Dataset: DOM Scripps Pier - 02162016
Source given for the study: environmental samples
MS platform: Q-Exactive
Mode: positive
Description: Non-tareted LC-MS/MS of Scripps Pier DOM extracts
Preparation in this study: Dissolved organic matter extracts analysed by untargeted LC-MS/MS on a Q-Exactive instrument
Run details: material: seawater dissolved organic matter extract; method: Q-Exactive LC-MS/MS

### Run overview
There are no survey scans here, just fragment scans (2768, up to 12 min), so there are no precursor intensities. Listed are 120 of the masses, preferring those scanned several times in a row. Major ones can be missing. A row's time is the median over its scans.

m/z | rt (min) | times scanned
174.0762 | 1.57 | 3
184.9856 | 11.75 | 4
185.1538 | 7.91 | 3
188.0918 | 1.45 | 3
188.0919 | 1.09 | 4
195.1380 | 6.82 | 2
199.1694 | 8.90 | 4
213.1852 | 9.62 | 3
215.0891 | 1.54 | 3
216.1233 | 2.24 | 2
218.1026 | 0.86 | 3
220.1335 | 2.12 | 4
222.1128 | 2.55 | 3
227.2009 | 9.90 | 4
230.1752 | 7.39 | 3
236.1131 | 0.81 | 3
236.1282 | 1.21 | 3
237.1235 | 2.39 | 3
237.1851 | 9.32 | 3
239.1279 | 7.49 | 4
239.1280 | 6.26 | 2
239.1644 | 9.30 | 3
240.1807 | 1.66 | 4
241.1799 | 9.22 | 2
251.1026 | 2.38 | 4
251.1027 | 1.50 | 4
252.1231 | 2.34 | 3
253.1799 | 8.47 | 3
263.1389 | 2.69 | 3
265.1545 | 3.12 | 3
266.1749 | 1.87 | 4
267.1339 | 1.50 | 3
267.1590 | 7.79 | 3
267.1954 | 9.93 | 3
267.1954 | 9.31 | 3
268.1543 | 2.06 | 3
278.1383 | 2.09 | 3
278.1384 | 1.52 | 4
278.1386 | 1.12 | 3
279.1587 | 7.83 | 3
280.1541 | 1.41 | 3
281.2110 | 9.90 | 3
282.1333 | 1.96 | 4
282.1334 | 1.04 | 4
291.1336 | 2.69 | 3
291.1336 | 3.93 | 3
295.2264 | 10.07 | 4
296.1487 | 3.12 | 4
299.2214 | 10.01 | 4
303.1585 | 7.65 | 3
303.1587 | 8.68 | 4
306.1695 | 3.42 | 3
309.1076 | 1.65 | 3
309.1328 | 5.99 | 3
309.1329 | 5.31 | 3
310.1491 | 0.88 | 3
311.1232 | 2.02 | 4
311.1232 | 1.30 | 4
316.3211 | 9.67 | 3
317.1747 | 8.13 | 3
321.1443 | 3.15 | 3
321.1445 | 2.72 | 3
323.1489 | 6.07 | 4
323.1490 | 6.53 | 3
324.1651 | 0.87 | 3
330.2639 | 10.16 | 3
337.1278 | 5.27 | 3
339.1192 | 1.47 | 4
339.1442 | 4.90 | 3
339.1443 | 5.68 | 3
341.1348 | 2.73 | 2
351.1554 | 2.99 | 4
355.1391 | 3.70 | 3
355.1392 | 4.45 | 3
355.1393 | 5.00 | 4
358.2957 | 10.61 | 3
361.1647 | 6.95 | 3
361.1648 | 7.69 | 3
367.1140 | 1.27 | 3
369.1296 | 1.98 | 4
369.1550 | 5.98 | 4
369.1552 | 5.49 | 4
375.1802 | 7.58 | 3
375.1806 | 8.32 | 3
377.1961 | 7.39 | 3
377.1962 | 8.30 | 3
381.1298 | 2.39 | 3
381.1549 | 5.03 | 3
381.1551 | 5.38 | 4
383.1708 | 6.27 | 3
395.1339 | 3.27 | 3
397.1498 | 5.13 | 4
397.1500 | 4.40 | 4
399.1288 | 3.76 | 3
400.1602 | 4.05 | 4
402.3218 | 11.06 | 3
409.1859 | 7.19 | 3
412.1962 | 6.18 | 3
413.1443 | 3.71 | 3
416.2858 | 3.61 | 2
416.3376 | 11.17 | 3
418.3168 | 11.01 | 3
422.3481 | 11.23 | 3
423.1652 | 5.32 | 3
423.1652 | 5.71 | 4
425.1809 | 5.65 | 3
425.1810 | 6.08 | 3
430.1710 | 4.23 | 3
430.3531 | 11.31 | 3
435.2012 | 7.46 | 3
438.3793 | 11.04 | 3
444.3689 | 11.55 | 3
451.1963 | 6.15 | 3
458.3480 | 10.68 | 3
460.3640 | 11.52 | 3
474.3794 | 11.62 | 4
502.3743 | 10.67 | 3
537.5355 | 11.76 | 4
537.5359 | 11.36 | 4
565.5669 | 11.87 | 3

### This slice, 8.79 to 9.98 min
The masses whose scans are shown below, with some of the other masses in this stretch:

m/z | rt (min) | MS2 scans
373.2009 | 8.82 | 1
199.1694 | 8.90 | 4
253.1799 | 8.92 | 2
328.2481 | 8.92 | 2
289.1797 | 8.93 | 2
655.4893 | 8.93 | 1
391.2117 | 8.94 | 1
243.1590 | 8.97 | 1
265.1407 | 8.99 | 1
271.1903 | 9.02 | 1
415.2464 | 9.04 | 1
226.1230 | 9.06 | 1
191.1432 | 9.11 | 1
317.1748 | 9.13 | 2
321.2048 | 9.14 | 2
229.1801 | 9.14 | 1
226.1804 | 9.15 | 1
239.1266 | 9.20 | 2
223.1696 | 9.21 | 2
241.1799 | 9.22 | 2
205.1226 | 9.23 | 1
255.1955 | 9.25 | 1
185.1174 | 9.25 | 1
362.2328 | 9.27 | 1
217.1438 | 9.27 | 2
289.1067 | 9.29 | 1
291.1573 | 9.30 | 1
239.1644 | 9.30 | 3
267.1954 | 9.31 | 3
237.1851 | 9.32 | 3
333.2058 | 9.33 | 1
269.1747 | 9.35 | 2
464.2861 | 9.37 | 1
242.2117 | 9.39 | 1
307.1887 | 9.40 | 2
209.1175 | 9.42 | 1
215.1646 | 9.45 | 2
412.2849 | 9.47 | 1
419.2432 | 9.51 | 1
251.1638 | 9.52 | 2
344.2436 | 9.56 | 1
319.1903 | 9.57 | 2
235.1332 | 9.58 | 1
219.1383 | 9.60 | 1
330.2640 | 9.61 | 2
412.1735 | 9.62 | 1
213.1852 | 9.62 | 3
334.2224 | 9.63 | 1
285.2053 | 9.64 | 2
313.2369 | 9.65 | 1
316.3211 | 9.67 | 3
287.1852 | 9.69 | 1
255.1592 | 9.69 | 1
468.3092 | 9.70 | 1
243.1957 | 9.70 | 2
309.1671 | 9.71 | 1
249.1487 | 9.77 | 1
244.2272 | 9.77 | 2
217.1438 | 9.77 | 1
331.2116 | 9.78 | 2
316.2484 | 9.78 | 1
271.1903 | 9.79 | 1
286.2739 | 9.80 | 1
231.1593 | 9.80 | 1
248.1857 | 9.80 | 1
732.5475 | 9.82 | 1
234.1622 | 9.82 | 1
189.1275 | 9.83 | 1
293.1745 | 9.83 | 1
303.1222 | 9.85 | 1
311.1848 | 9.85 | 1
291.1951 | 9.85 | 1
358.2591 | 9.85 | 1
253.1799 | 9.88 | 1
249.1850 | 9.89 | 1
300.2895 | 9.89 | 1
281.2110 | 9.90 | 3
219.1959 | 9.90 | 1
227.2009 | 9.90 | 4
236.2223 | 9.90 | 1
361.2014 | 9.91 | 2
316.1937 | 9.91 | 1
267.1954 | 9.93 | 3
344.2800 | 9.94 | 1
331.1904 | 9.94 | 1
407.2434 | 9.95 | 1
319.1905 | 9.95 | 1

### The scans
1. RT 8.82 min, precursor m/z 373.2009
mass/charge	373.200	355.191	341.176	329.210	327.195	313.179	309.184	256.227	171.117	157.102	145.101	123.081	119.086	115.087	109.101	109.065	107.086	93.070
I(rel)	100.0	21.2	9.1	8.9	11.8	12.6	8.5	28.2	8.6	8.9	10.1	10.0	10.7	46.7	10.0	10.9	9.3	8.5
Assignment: Best ion formula, uncertain: C22H29O5+. (p = 0.84).
Peak formulas, by exact mass: 93.070 C7H9+ | 107.086 C8H11+ | 109.065 C7H9O+ | 109.101 C8H13+ | 119.086 C9H11+ | 123.081 C8H11O+ | 145.101 C11H13+ | 157.102 C12H13+ | 171.117 C13H15+ | 309.184 C21H25O2+ (loss of CH2O2 + H2O) | 313.179 C20H25O3+ (loss of C2H4O2) | 327.195 C21H27O3+ (loss of CH2O2) | 341.176 C21H25O4+ (loss of CH4O) | 355.191 C22H27O4+ (loss of H2O) | 373.200 C22H29O5+ (precursor)

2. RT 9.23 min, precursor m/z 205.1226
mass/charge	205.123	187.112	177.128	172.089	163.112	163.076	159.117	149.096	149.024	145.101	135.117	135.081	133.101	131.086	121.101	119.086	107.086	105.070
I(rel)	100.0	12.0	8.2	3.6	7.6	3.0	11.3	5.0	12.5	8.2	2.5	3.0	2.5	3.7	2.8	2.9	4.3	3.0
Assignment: The ion is C13H17O2+. (p = 1.00).
Peak formulas, by exact mass: 105.070 C8H9+ (loss of C5H8O2) | 107.086 C8H11+ (loss of C5H6O2) | 119.086 C9H11+ (loss of C4H6O2) | 121.101 C9H13+ (loss of C4H4O2) | 131.086 C10H11+ (loss of C3H6O2) | 133.101 C10H13+ (loss of C3H4O2) | 135.081 C9H11O+ (loss of C4H6O) | 135.117 C10H15+ (loss of C3H2O2) | 145.101 C11H13+ (loss of C2H4O2) | 149.096 C10H13O+ (loss of C3H4O) | 159.117 C12H15+ (loss of CH2O2) | 163.076 C10H11O2+ (loss of C3H6) | 163.112 C11H15O+ (loss of C2H2O) | 172.089 C12H12O+• | 177.128 C12H17O+ (loss of CO) | 187.112 C13H15O+ (loss of H2O) | 205.123 C13H17O2+ (precursor)

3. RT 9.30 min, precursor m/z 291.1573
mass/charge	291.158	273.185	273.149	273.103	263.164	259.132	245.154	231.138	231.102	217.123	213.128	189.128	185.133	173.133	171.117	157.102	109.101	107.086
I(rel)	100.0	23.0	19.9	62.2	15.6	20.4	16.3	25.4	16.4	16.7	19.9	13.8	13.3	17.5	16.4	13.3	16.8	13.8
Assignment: Best ion formula, uncertain: C15H24NaO4+. Another ion of the same compound would help confirm this. (p = 0.86).
Peak formulas, by exact mass: 107.086 C8H11+ (loss of C7H13NaO4) | 109.101 C8H13+ (loss of C7H11NaO4) | 157.102 C12H13+ | 171.117 C13H15+ | 173.133 C13H17+ | 185.133 C14H17+ | 189.128 C13H17O+ | 213.128 C15H17O+ | 217.123 C14H17O2+ | 231.138 C15H19O2+ | 291.158 C15H24NaO4+ (precursor)

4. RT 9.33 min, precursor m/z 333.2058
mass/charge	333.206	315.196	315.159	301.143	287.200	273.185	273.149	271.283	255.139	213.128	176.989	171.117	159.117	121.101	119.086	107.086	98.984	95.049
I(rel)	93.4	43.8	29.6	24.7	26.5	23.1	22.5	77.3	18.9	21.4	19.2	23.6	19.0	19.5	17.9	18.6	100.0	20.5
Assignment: The ion is C20H29O4+. (p = 1.00).
Peak formulas, by exact mass: 95.049 C6H7O+ | 107.086 C8H11+ | 119.086 C9H11+ | 121.101 C9H13+ | 159.117 C12H15+ (loss of C8H14O4) | 171.117 C13H15+ (loss of C7H14O4) | 213.128 C15H17O+ (loss of C5H12O3) | 255.139 C17H19O2+ | 273.149 C17H21O3+ (loss of C3H8O) | 273.185 C18H25O2+ (loss of C2H4O2) | 287.200 C19H27O2+ (loss of CH2O2) | 315.196 C20H27O3+ (loss of H2O) | 333.206 C20H29O4+ (precursor)

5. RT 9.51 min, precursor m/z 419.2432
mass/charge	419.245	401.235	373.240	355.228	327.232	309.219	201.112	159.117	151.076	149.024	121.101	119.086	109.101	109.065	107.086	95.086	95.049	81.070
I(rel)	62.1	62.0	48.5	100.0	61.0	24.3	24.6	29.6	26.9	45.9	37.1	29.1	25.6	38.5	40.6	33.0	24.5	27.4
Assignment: C24H35O6+; most likely C24H34O6 as [M+H]+. No structure assigned. (p = 0.83).
Ranked candidates for C24H34O6 [M+H]+: CC(C)C1=CC23CCC4C(C)(C(=O)O)CCCC4(C)C2CC1C(C(=O)O)C3C(=O)O (0.41) | CC(C)C1=CC23CCC4C(C)(C(=O)O)CCCC4(C)C2CC1C(OC=O)C3C(=O)O (0.12) | CC(C)C1=CC23CCC4C(C)(C(=O)O)CCCC4(C)C2CC1C(OC=O)C3OC=O (0.05) | Skeletocutin E, CC1=C(CCCCCCCCCCCCCCC2=C(C)C(=O)OC2=O)C(=O)OC1=O (0.04) | none of these (0.38)
Peak formulas, by exact mass: 81.070 C6H9+ | 95.049 C6H7O+ | 95.086 C7H11+ | 107.086 C8H11+ | 109.065 C7H9O+ | 109.101 C8H13+ | 119.086 C9H11+ | 121.101 C9H13+ | 149.024 C8H5O3+ | 151.076 C9H11O2+ | 159.117 C12H15+ | 201.112 C10H17O4+ | 327.232 C22H31O2+ (loss of C2H4O4) | 355.228 C23H31O3+ (loss of CH2O2 + H2O) | 419.245 C24H35O6+ (precursor)

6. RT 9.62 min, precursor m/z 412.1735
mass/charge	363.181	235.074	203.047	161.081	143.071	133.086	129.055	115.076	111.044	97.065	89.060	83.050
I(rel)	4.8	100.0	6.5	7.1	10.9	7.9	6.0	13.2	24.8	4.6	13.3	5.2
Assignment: Best ion formula, uncertain: C17H31ClNO8+. (p = 0.67).
Peak formulas, by exact mass: 83.050 C5H7O+ | 89.060 C4H9O2+ | 97.065 C6H9O+ | 111.044 C6H7O2+ | 115.076 C6H11O2+ | 129.055 C6H9O3+ | 133.086 C6H13O3+ | 143.071 C7H11O3+ | 161.081 C7H13O4+ | 203.047 C9H12ClO3+ | 235.074 C10H16ClO4+ (loss of C7H15NO4)

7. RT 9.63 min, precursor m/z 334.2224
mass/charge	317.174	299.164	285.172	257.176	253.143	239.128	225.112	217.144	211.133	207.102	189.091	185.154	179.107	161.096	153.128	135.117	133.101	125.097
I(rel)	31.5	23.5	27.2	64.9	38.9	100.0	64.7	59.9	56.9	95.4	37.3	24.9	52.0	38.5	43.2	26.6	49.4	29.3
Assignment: Best ion formula, uncertain: C16H32NO6+. This scan alone may not settle the call. (p = 0.68).
Peak formulas, by exact mass: 125.097 C8H13O+ | 133.101 C10H13+ | 135.117 C10H15+ | 153.128 C10H17O+ (loss of C6H15NO5) | 161.096 C11H13O+ | 179.107 C11H15O2+ | 185.154 C11H21O2+ (loss of C5H11NO4) | 217.144 C11H21O4+ (loss of C5H11NO2) | 239.128 C13H19O4+ | 253.143 C14H21O4+ | 257.176 C14H25O4+ (loss of C2H7NO2)

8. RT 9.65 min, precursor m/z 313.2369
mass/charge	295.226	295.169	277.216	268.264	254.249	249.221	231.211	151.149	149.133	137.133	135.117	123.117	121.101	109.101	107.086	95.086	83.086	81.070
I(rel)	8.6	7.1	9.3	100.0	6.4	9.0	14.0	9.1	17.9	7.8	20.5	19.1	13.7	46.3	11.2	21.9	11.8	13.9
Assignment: The ion is C18H33O4+. (p = 1.00).
Peak formulas, by exact mass: 81.070 C6H9+ | 83.086 C6H11+ | 95.086 C7H11+ | 107.086 C8H11+ | 109.101 C8H13+ | 121.101 C9H13+ (loss of C9H20O4) | 123.117 C9H15+ (loss of C9H18O4) | 135.117 C10H15+ (loss of C8H18O4) | 137.133 C10H17+ (loss of C8H16O4) | 149.133 C11H17+ (loss of C7H16O4) | 151.149 C11H19+ (loss of C7H14O4) | 231.211 C17H27+ | 249.221 C17H29O+ (loss of CH2O2 + H2O) | 277.216 C18H29O2+ (loss of 2 H2O)

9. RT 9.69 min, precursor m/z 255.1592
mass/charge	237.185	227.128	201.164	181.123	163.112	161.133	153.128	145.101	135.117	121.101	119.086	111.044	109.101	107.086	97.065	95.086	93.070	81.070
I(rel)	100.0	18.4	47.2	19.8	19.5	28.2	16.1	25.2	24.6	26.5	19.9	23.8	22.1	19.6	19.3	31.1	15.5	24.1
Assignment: The ion is C14H23O4+. (p = 0.97).
Peak formulas, by exact mass: 81.070 C6H9+ (loss of C8H14O4) | 93.070 C7H9+ (loss of C7H14O4) | 95.086 C7H11+ (loss of C7H12O4) | 97.065 C6H9O+ (loss of C8H14O3) | 107.086 C8H11+ (loss of C6H12O4) | 109.101 C8H13+ (loss of C6H10O4) | 111.044 C6H7O2+ (loss of C8H16O2) | 119.086 C9H11+ (loss of C5H12O4) | 121.101 C9H13+ (loss of C5H10O4) | 135.117 C10H15+ (loss of C4H8O4) | 145.101 C11H13+ | 153.128 C10H17O+ (loss of C4H6O3) | 161.133 C12H17+ (loss of C2H6O4) | 163.112 C11H15O+ (loss of C3H8O3) | 181.123 C11H17O2+ (loss of C3H6O2) | 227.128 C12H19O4+ (loss of C2H4)

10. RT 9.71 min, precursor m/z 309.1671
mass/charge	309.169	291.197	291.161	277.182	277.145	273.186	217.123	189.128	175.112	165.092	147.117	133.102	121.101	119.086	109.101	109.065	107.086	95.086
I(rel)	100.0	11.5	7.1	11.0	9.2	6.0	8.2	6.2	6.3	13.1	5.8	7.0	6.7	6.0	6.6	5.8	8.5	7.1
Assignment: Best ion formula, uncertain: C15H26NaO5+. (p = 0.56).
Peak formulas, by exact mass: 95.086 C7H11+ | 107.086 C8H11+ | 109.065 C7H9O+ | 109.101 C8H13+ | 119.086 C9H11+ | 121.101 C9H13+ (loss of C6H13NaO5) | 133.102 C10H13+ | 147.117 C11H15+ | 165.092 C10H13O2+ | 175.112 C12H15O+ | 189.128 C13H17O+ | 217.123 C14H17O2+ | 309.169 C15H26NaO5+ (precursor)

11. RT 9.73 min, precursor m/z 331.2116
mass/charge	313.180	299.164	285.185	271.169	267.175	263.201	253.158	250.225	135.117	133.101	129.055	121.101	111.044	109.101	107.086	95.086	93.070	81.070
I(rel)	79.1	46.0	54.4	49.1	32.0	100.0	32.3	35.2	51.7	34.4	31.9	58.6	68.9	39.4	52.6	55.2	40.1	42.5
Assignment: C17H31O6+; most likely C17H30O6 as [M+H]+. No structure assigned. (p = 0.92).
Peak formulas, by exact mass: 81.070 C6H9+ | 93.070 C7H9+ | 95.086 C7H11+ | 107.086 C8H11+ | 109.101 C8H13+ | 111.044 C6H7O2+ | 121.101 C9H13+ | 129.055 C6H9O3+ | 133.101 C10H13+ | 135.117 C10H15+ (loss of C7H16O6)

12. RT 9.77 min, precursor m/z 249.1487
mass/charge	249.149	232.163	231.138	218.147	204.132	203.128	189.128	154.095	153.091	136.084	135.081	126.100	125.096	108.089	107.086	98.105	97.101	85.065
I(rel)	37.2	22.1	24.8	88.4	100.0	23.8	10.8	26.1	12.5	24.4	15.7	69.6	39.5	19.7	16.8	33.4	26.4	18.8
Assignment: C15H21O3+; most likely C15H20O3 as [M+H]+. No structure assigned. Much of the strong signal is not assigned to this ion.

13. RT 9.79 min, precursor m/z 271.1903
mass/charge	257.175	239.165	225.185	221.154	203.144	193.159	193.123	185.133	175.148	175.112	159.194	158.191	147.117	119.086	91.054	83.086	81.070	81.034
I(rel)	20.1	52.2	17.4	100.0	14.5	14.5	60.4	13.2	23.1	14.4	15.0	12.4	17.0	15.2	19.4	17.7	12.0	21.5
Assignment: C15H27O4+; most likely C15H26O4 as [M+H]+. No structure assigned. (p = 0.90).
Peak formulas, by exact mass: 81.034 C5H5O+ (loss of C10H22O3) | 81.070 C6H9+ (loss of C9H18O4) | 83.086 C6H11+ (loss of C9H16O4) | 91.054 C7H7+ | 119.086 C9H11+ | 147.117 C11H15+ | 175.112 C12H15O+ | 175.148 C13H19+ | 185.133 C14H17+ | 193.123 C12H17O2+ | 193.159 C13H21O+ (loss of C2H6O3) | 203.144 C14H19O+ | 221.154 C14H21O2+ | 225.185 C14H25O2+ (loss of CH2O2) | 239.165 C14H23O3+ (loss of CH4O) | 257.175 C14H25O4+ (loss of CH2)

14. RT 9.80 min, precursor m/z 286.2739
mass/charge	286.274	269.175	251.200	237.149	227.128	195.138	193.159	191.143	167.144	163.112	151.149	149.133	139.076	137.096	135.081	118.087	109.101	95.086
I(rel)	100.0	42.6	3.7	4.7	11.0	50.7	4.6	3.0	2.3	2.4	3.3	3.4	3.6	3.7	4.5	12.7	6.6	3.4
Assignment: Best ion formula, uncertain: C17H36NO2+.

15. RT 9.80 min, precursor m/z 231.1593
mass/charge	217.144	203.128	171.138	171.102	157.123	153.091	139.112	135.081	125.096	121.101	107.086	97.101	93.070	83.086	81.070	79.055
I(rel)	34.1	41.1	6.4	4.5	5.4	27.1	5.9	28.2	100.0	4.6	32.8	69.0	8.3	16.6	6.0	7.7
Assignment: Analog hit: Azelaic acid | O=C(O)CCCCCCCC(=O)O | [M+H]+ | delta +42.0470 | +C3H6. Likely C12H22O4, observed as [M+H]+. The scaffold is a hypothesis.
Peak formulas, by exact mass: 79.055 C6H7+ | 81.070 C6H9+ (loss of C6H14O4) | 83.086 C6H11+ (loss of C6H12O4) | 93.070 C7H9+ | 97.101 C7H13+ (loss of C5H10O4) | 107.086 C8H11+ | 121.101 C9H13+ | 125.096 C8H13O+ (loss of C4H10O3) | 135.081 C9H11O+ | 153.091 C9H13O2+ | 171.102 C9H15O3+ (loss of C3H8O)

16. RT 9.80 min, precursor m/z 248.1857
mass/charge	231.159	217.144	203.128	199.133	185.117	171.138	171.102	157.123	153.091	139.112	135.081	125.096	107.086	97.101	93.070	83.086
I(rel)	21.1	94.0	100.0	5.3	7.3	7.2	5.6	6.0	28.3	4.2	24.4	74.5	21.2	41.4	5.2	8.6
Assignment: Elutes with scan 15, and together they fit one molecule, C12H22O4, as [M+H]+ there and [M+NH4]+ here. Tentatively 9-O-ethyl 1-O-methyl nonanedioate, CCOC(=O)CCCCCCCC(=O)OC or a related isomer (C12H22O4, [M+NH4]+). (p = 0.50). Class: Fatty Acyls.
Ranked candidates for C12H22O4 [M+NH4]+: 9-O-ethyl 1-O-methyl nonanedioate, CCOC(=O)CCCCCCCC(=O)OC (0.22) | 10-ethoxy-10-oxodecanoic acid, CCOC(=O)CCCCCCCCC(=O)O (0.05) | none of these (0.73)
Peak formulas, by exact mass: 83.086 C6H11+ (loss of C6H15NO4) | 93.070 C7H9+ | 97.101 C7H13+ (loss of C5H13NO4) | 107.086 C8H11+ | 125.096 C8H13O+ | 135.081 C9H11O+ | 139.112 C9H15O+ | 153.091 C9H13O2+ | 157.123 C9H17O2+ (loss of C3H9NO2) | 171.102 C9H15O3+ | 171.138 C10H19O2+ (loss of C2H7NO2) | 185.117 C10H17O3+ | 199.133 C11H19O3+ | 203.128 C10H19O4+ (loss of C2H7N) | 217.144 C11H21O4+ (loss of CH5N) | 231.159 C12H23O4+ (loss of NH3)

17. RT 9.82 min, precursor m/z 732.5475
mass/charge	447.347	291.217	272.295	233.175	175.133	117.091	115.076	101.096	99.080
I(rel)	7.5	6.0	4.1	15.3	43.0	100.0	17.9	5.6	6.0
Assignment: [M+NH4]+ of C36H74O13, probably PPG (12), CC(O)COC(C)COC(C)COC(C)COC(C)COC(C)COC(C)COC(C)COC(C)COC(C)COC(C)COC(C)CO. (p = 0.89). Class: Organooxygen compounds.
Ranked candidates for C36H74O13 [M+NH4]+: PPG (12), CC(O)COC(C)COC(C)COC(C)COC(C)COC(C)COC(C)COC(C)COC(C)COC(C)COC(C)COC(C)CO (0.89) | none of these (0.11)
Peak formulas, by exact mass: 99.080 C6H11O+ | 101.096 C6H13O+ | 115.076 C6H11O2+ | 117.091 C6H13O2+ | 175.133 C9H19O3+ | 233.175 C12H25O4+ | 272.295 C17H38NO+ | 291.217 C15H31O5+

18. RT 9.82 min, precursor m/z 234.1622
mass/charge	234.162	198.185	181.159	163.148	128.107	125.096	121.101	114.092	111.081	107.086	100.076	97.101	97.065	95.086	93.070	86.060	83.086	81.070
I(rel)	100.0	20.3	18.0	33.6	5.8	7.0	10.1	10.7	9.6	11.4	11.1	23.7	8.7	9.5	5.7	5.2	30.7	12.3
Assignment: Best ion formula, uncertain: C12H25ClNO+. (p = 0.79).
Peak formulas, by exact mass: 81.070 C6H9+ | 83.086 C6H11+ (loss of C6H14ClNO) | 86.060 C4H8NO+ (loss of C8H17Cl) | 93.070 C7H9+ | 95.086 C7H11+ | 97.065 C6H9O+ | 97.101 C7H13+ (loss of C5H12ClNO) | 100.076 C5H10NO+ (loss of C7H15Cl) | 107.086 C8H11+ | 111.081 C7H11O+ | 114.092 C6H12NO+ (loss of C6H13Cl) | 121.101 C9H13+ | 125.096 C8H13O+ | 128.107 C7H14NO+ (loss of C5H11Cl) | 198.185 C12H24NO+ (loss of HCl) | 234.162 C12H25ClNO+ (precursor)

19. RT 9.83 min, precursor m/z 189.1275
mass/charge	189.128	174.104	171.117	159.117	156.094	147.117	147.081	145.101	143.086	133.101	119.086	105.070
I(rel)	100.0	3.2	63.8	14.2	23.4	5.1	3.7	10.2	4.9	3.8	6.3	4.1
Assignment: The ion is C13H17O+. (p = 1.00).
Peak formulas, by exact mass: 105.070 C8H9+ (loss of C5H8O) | 119.086 C9H11+ (loss of C4H6O) | 133.101 C10H13+ (loss of C3H4O) | 143.086 C11H11+ (loss of C2H6O) | 145.101 C11H13+ (loss of C2H4O) | 147.081 C10H11O+ (loss of C3H6) | 147.117 C11H15+ (loss of C2H2O) | 156.094 C12H12+• | 159.117 C12H15+ (loss of CH2O) | 171.117 C13H15+ (loss of H2O) | 189.128 C13H17O+ (precursor)

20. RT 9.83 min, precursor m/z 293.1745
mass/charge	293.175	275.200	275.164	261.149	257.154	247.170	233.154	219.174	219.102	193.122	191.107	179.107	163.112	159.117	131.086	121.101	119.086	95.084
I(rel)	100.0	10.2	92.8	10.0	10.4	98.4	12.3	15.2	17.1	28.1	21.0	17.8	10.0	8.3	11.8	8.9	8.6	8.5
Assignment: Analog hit: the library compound | CC(C(=O)O)=C1CCC2(C)CCC(=O)C(C)C2C1=O | [M+H]+ | delta +28.0313 | +C2H4. Ion C17H25O4+, neutral C17H24O4. The scaffold is a hypothesis.
Peak formulas, by exact mass: 119.086 C9H11+ (loss of C8H14O4) | 121.101 C9H13+ (loss of C8H12O4) | 131.086 C10H11+ (loss of C7H14O4) | 159.117 C12H15+ (loss of C5H10O4) | 163.112 C11H15O+ (loss of C6H10O3) | 179.107 C11H15O2+ (loss of C6H10O2) | 191.107 C12H15O2+ (loss of C5H10O2) | 219.174 C15H23O+ (loss of C2H2O3) | 233.154 C15H21O2+ (loss of C2H4O2) | 247.170 C16H23O2+ (loss of CH2O2) | 257.154 C17H21O2+ (loss of 2 H2O) | 275.164 C17H23O3+ (loss of H2O) | 293.175 C17H25O4+ (precursor)

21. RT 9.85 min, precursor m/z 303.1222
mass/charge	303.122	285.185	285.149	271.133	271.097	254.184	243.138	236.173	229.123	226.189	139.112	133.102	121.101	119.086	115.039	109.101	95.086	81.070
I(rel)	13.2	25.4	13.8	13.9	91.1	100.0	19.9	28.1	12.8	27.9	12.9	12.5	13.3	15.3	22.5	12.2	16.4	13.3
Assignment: Mass differences fit CH4O to 271.097, C2H2O3 to 229.123. Fragments with one fitting formula: 139.112 C9H15O+, 133.102 C10H13+, 121.101 C9H13+, 119.086 C9H11+, 115.039 C5H7O3+, 109.101 C8H13+, 95.086 C7H11+, 81.070 C6H9+.

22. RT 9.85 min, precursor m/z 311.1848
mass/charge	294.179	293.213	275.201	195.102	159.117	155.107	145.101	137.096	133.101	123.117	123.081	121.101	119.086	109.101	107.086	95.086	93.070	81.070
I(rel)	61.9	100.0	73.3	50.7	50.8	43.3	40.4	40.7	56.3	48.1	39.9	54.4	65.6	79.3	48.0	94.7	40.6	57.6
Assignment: Best ion formula, uncertain: C17H27O5+. Another ion of the same compound would help confirm this. (p = 0.53).
Peak formulas, by exact mass: 81.070 C6H9+ | 93.070 C7H9+ | 95.086 C7H11+ | 107.086 C8H11+ | 109.101 C8H13+ | 119.086 C9H11+ (loss of C8H16O5) | 121.101 C9H13+ (loss of C8H14O5) | 123.081 C8H11O+ (loss of C9H16O4) | 123.117 C9H15+ (loss of C8H12O5) | 133.101 C10H13+ (loss of C7H14O5) | 137.096 C9H13O+ (loss of C8H14O4) | 145.101 C11H13+ (loss of C6H14O5) | 155.107 C9H15O2+ (loss of C8H12O3) | 159.117 C12H15+ (loss of C5H12O5) | 195.102 C11H15O3+ (loss of C6H12O2)

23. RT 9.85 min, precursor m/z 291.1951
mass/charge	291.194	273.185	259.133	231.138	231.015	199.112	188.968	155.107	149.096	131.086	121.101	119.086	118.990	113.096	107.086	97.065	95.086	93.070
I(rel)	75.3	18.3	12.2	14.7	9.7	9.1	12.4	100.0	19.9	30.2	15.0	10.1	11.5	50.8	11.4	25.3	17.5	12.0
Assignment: Best ion formula, uncertain: C18H27O3+. Another ion of the same compound would help confirm this. (p = 0.87).
Peak formulas, by exact mass: 93.070 C7H9+ (loss of C11H18O3) | 95.086 C7H11+ (loss of C11H16O3) | 97.065 C6H9O+ (loss of C12H18O2) | 107.086 C8H11+ (loss of C10H16O3) | 113.096 C7H13O+ (loss of C11H14O2) | 119.086 C9H11+ (loss of C9H16O3) | 121.101 C9H13+ (loss of C9H14O3) | 131.086 C10H11+ (loss of C8H16O3) | 149.096 C10H13O+ (loss of C8H14O2) | 155.107 C9H15O2+ (loss of C9H12O) | 231.138 C15H19O2+ (loss of C3H8O) | 273.185 C18H25O2+ (loss of H2O) | 291.194 C18H27O3+ (precursor)

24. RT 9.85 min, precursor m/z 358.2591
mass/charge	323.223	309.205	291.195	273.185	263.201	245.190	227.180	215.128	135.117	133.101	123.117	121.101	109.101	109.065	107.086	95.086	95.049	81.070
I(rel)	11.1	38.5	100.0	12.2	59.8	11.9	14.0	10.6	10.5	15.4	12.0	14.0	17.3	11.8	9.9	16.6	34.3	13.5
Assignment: The ion is C19H36NO5+. (p = 1.00).
Peak formulas, by exact mass: 81.070 C6H9+ | 95.049 C6H7O+ | 95.086 C7H11+ | 107.086 C8H11+ | 109.065 C7H9O+ | 109.101 C8H13+ | 121.101 C9H13+ | 123.117 C9H15+ | 133.101 C10H13+ | 135.117 C10H15+ | 215.128 C11H19O4+ (loss of C8H17NO) | 227.180 C17H23+ | 245.190 C17H25O+ | 263.201 C17H27O2+ | 273.185 C18H25O2+ | 291.195 C18H27O3+ | 309.205 C18H29O4+ | 323.223 C19H31O4+ (loss of H2O + NH3)

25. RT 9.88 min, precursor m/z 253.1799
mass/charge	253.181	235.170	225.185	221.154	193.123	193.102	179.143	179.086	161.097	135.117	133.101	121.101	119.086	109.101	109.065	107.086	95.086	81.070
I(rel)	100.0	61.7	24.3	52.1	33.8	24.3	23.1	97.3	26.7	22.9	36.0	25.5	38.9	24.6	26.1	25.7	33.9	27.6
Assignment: The ion is C15H25O3+. (p = 1.00).
Peak formulas, by exact mass: 81.070 C6H9+ (loss of C9H16O3) | 95.086 C7H11+ (loss of C8H14O3) | 107.086 C8H11+ (loss of C7H14O3) | 109.065 C7H9O+ (loss of C8H16O2) | 109.101 C8H13+ (loss of C7H12O3) | 119.086 C9H11+ (loss of C6H14O3) | 121.101 C9H13+ (loss of C6H12O3) | 133.101 C10H13+ (loss of C5H12O3) | 135.117 C10H15+ (loss of C5H10O3) | 179.143 C12H19O+ (loss of C3H6O2) | 193.123 C12H17O2+ (loss of C3H8O) | 221.154 C14H21O2+ (loss of CH4O) | 225.185 C14H25O2+ (loss of CO) | 235.170 C15H23O2+ (loss of H2O) | 253.181 C15H25O3+ (precursor)

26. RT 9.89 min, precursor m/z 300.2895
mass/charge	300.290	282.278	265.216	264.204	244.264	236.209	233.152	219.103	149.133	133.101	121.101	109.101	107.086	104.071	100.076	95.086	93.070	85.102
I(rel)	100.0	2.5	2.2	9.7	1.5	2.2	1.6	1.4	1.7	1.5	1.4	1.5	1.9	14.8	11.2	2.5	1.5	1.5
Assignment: C18H38NO2+; most likely C18H37NO2 as [M+H]+. No structure assigned. This scan alone may not settle the call. (p = 0.72).
Peak formulas, by exact mass: 85.102 C6H13+ | 93.070 C7H9+ | 95.086 C7H11+ | 100.076 C5H10NO+ | 104.071 C4H10NO2+ (loss of C14H28) | 107.086 C8H11+ | 109.101 C8H13+ | 121.101 C9H13+ | 133.101 C10H13+ | 149.133 C11H17+ | 244.264 C15H34NO+ (loss of C3H4O) | 300.290 C18H38NO2+ (precursor)

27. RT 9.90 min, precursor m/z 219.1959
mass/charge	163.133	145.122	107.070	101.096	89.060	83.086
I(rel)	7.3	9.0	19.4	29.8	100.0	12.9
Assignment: The ion is C12H27O3+. (p = 1.00). Class: Organooxygen compounds.
Peak formulas, by exact mass: 83.086 C6H11+ | 101.096 C6H13O+ (loss of C6H14O2) | 107.070 C4H11O3+ (loss of C8H16) | 145.122 C8H17O2+ (loss of C4H10O) | 163.133 C8H19O3+ (loss of C4H8)

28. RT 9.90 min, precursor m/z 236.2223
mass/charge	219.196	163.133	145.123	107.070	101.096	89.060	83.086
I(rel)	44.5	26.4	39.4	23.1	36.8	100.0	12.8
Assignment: [M+NH4]+ of C12H26O3, probably 1-[2-(2-butoxyethoxy)ethoxy]butane, CCCCOCCOCCOCCCC. (p = 0.80). Class: Organooxygen compounds.
Ranked candidates for C12H26O3 [M+NH4]+: 1-[2-(2-butoxyethoxy)ethoxy]butane, CCCCOCCOCCOCCCC (0.80) | none of these (0.20)
Peak formulas, by exact mass: 83.086 C6H11+ | 101.096 C6H13O+ (*CCOCCCC) | 107.070 C4H11O3+ (loss of C8H19N) | 163.133 C8H19O3+ (*OCCOCCOCCCC) | 219.196 C12H27O3+ (loss of NH3)

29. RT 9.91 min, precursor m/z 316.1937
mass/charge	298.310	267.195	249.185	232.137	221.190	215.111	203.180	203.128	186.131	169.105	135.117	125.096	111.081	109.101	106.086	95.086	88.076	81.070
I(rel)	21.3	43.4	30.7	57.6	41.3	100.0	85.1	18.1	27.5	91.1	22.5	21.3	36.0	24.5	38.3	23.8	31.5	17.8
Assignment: C16H30NO3S+; most likely C16H29NO3S as [M+H]+. No structure assigned. (p = 0.85).
Peak formulas, by exact mass: 81.070 C6H9+ | 88.076 C4H10NO+ | 95.086 C7H11+ | 106.086 C4H12NO2+ | 109.101 C8H13+ | 111.081 C7H11O+ | 125.096 C8H13O+ (loss of C8H17NO2S) | 135.117 C10H15+ (loss of C6H15NO3S) | 169.105 C10H17S+ (loss of C6H13NO3) | 186.131 C10H20NS+ (loss of C6H10O3) | 203.180 C15H23+ | 215.111 C11H19O2S+ (loss of C5H11NO) | 221.190 C15H25O+ (loss of CH5NO2S) | 232.137 C11H22NO2S+ (loss of C5H8O) | 249.185 C16H25O2+ | 267.195 C16H27O3+ (loss of H3NS)

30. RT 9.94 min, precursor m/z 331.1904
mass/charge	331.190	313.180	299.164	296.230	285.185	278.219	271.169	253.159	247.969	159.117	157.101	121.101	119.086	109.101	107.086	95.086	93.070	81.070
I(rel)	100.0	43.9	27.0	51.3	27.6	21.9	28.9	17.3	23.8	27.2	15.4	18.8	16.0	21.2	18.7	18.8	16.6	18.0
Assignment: The ion is C20H27O4+. (p = 0.99).
Peak formulas, by exact mass: 81.070 C6H9+ | 93.070 C7H9+ | 95.086 C7H11+ | 107.086 C8H11+ | 109.101 C8H13+ | 119.086 C9H11+ | 121.101 C9H13+ | 157.101 C12H13+ (loss of C8H14O4) | 159.117 C12H15+ (loss of C8H12O4) | 253.159 C18H21O+ (loss of C2H6O3) | 271.169 C18H23O2+ (loss of C2H4O2) | 285.185 C19H25O2+ (loss of CH2O2) | 299.164 C19H23O3+ (loss of CH4O) | 313.180 C20H25O3+ (loss of H2O) | 331.190 C20H27O4+ (precursor)

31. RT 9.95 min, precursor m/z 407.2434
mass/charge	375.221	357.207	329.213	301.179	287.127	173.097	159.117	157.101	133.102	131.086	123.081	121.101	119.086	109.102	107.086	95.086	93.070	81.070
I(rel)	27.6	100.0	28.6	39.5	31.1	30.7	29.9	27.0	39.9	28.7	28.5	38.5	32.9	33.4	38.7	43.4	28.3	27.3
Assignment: C23H35O6+; most likely C23H34O6 as [M+H]+. No structure assigned. (p = 0.86).
Peak formulas, by exact mass: 81.070 C6H9+ | 93.070 C7H9+ | 95.086 C7H11+ | 107.086 C8H11+ | 109.102 C8H13+ | 119.086 C9H11+ | 121.101 C9H13+ | 123.081 C8H11O+ | 131.086 C10H11+ | 133.102 C10H13+ | 157.101 C12H13+ | 159.117 C12H15+ | 173.097 C12H13O+ | 301.179 C19H25O3+ (loss of C4H10O3) | 329.213 C21H29O3+ (loss of C2H6O3) | 357.207 C22H29O4+

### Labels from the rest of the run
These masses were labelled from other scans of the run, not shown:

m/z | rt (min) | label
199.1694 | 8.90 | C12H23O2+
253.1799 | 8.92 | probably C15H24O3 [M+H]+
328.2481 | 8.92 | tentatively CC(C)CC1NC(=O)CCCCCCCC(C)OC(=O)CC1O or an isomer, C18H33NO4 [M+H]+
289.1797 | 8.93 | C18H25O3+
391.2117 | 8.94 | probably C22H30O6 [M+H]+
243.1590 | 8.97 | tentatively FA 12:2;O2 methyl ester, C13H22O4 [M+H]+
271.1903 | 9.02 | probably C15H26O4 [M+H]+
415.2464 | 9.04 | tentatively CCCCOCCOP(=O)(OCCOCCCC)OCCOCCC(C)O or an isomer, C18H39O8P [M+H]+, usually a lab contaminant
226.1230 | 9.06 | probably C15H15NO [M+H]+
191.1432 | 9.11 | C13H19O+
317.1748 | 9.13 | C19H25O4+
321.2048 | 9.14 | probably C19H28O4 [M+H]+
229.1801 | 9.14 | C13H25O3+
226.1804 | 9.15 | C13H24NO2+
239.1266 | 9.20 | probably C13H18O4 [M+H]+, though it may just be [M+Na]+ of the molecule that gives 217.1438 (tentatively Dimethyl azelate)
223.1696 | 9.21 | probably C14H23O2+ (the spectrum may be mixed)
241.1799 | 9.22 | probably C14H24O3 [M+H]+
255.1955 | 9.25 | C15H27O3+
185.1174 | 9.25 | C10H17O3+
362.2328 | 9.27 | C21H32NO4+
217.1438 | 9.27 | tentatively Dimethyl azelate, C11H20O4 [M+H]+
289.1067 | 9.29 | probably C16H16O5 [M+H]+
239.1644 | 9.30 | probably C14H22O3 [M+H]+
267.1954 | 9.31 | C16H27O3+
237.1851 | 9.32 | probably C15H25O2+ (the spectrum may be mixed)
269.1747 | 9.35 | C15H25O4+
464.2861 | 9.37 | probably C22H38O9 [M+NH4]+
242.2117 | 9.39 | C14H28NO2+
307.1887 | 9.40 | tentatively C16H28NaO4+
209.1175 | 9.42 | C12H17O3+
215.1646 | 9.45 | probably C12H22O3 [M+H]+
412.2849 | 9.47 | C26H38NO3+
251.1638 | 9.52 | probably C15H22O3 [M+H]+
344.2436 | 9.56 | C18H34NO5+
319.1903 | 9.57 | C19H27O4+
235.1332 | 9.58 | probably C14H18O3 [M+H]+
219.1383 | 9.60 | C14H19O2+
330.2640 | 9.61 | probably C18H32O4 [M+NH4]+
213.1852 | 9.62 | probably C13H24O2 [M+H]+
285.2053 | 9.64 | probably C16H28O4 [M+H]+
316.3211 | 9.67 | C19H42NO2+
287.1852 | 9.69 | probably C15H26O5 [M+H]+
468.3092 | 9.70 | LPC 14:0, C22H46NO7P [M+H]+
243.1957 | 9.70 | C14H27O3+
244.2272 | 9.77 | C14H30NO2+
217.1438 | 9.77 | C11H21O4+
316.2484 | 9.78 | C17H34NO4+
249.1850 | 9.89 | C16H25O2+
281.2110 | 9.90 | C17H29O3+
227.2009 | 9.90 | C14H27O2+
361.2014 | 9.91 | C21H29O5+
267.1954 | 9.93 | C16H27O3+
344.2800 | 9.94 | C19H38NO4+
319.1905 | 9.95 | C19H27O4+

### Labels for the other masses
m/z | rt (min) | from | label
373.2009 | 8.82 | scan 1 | tentatively C22H29O5+
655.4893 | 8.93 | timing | probably [2M+H]+ of the molecule that gives 328.2481 (tentatively CC(C)CC1NC(=O)CCCCCCCC(C)OC(=O)CC1O or an isomer)
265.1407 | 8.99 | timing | probably [M+Na]+ of the molecule that gives 243.1590 (tentatively FA 12:2;O2 methyl ester)
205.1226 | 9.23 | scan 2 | C13H17O2+
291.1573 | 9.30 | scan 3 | tentatively C15H24NaO4+
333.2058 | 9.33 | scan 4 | C20H29O4+
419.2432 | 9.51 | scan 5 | probably C24H34O6 [M+H]+
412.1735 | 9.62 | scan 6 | tentatively C17H31ClNO8+
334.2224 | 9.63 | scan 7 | tentatively C16H32NO6+
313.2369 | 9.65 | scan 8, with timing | probably [M+H]+ of the molecule that gives 330.2640 (C18H32O4)
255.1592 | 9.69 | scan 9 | C14H23O4+
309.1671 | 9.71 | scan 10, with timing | probably [M+Na]+ of the molecule that gives 287.1852 (C15H26O5)
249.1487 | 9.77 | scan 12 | probably C15H20O3 [M+H]+ (the spectrum may be mixed)
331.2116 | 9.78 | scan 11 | probably C17H30O6 [M+H]+
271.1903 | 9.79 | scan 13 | probably C15H26O4 [M+H]+
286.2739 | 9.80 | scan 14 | tentatively C17H36NO2+
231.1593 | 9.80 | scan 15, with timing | probably [M+H]+ of the molecule that gives 248.1857 (tentatively 9-O-ethyl 1-O-methyl nonanedioate or an isomer)
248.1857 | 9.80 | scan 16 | tentatively 9-O-ethyl 1-O-methyl nonanedioate or an isomer, C12H22O4 [M+NH4]+
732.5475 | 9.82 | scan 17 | likely PPG (12), C36H74O13 [M+NH4]+, usually a lab contaminant
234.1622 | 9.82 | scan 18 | tentatively C12H25ClNO+
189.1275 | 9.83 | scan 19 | C13H17O+
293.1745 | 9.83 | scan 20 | probably C17H24O4 [M+H]+
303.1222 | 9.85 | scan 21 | unlabelled
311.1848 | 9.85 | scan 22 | tentatively C17H27O5+
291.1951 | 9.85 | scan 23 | tentatively C18H27O3+
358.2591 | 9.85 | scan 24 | C19H36NO5+
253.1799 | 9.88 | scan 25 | C15H25O3+
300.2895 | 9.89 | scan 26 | probably C18H37NO2 [M+H]+
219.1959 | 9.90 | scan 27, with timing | probably [M+H]+ of the molecule that gives 236.2223 (likely 1-[2-(2-butoxyethoxy)ethoxy]butane), usually a lab contaminant
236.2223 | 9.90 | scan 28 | likely 1-[2-(2-butoxyethoxy)ethoxy]butane, C12H26O3 [M+NH4]+, usually a lab contaminant
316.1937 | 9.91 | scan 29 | probably C16H29NO3S [M+H]+
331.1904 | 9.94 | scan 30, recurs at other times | C20H27O4+ (perhaps background, or a peak's tail)
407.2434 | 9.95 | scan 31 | probably C23H34O6 [M+H]+

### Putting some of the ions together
- At 8.92 min, 2 masses probably come from one molecule, tentatively CC(C)CC1NC(=O)CCCCCCCC(C)OC(=O)CC1O or an isomer (C18H33NO4): 328.2481 [M+H]+ and 655.4893 [2M+H]+.
- At 8.97 min, 2 masses probably come from one molecule, tentatively FA 12:2;O2 methyl ester (C13H22O4): 243.1590 [M+H]+ and 265.1407 [M+Na]+.
- At 9.61 min, 2 masses probably come from one molecule, C18H32O4: 330.2640 [M+NH4]+ and 313.2369 [M+H]+.
- At 9.69 min, 2 masses probably come from one molecule, C15H26O5: 287.1852 [M+H]+ and 309.1671 [M+Na]+.
- At 9.80 min, 2 masses probably come from one molecule, tentatively 9-O-ethyl 1-O-methyl nonanedioate or an isomer (C12H22O4): 248.1857 [M+NH4]+ and 231.1593 [M+H]+.
- At 9.90 min, 2 masses probably come from one molecule, likely 1-[2-(2-butoxyethoxy)ethoxy]butane (C12H26O3), usually a lab contaminant: 236.2223 [M+NH4]+ and 219.1959 [M+H]+.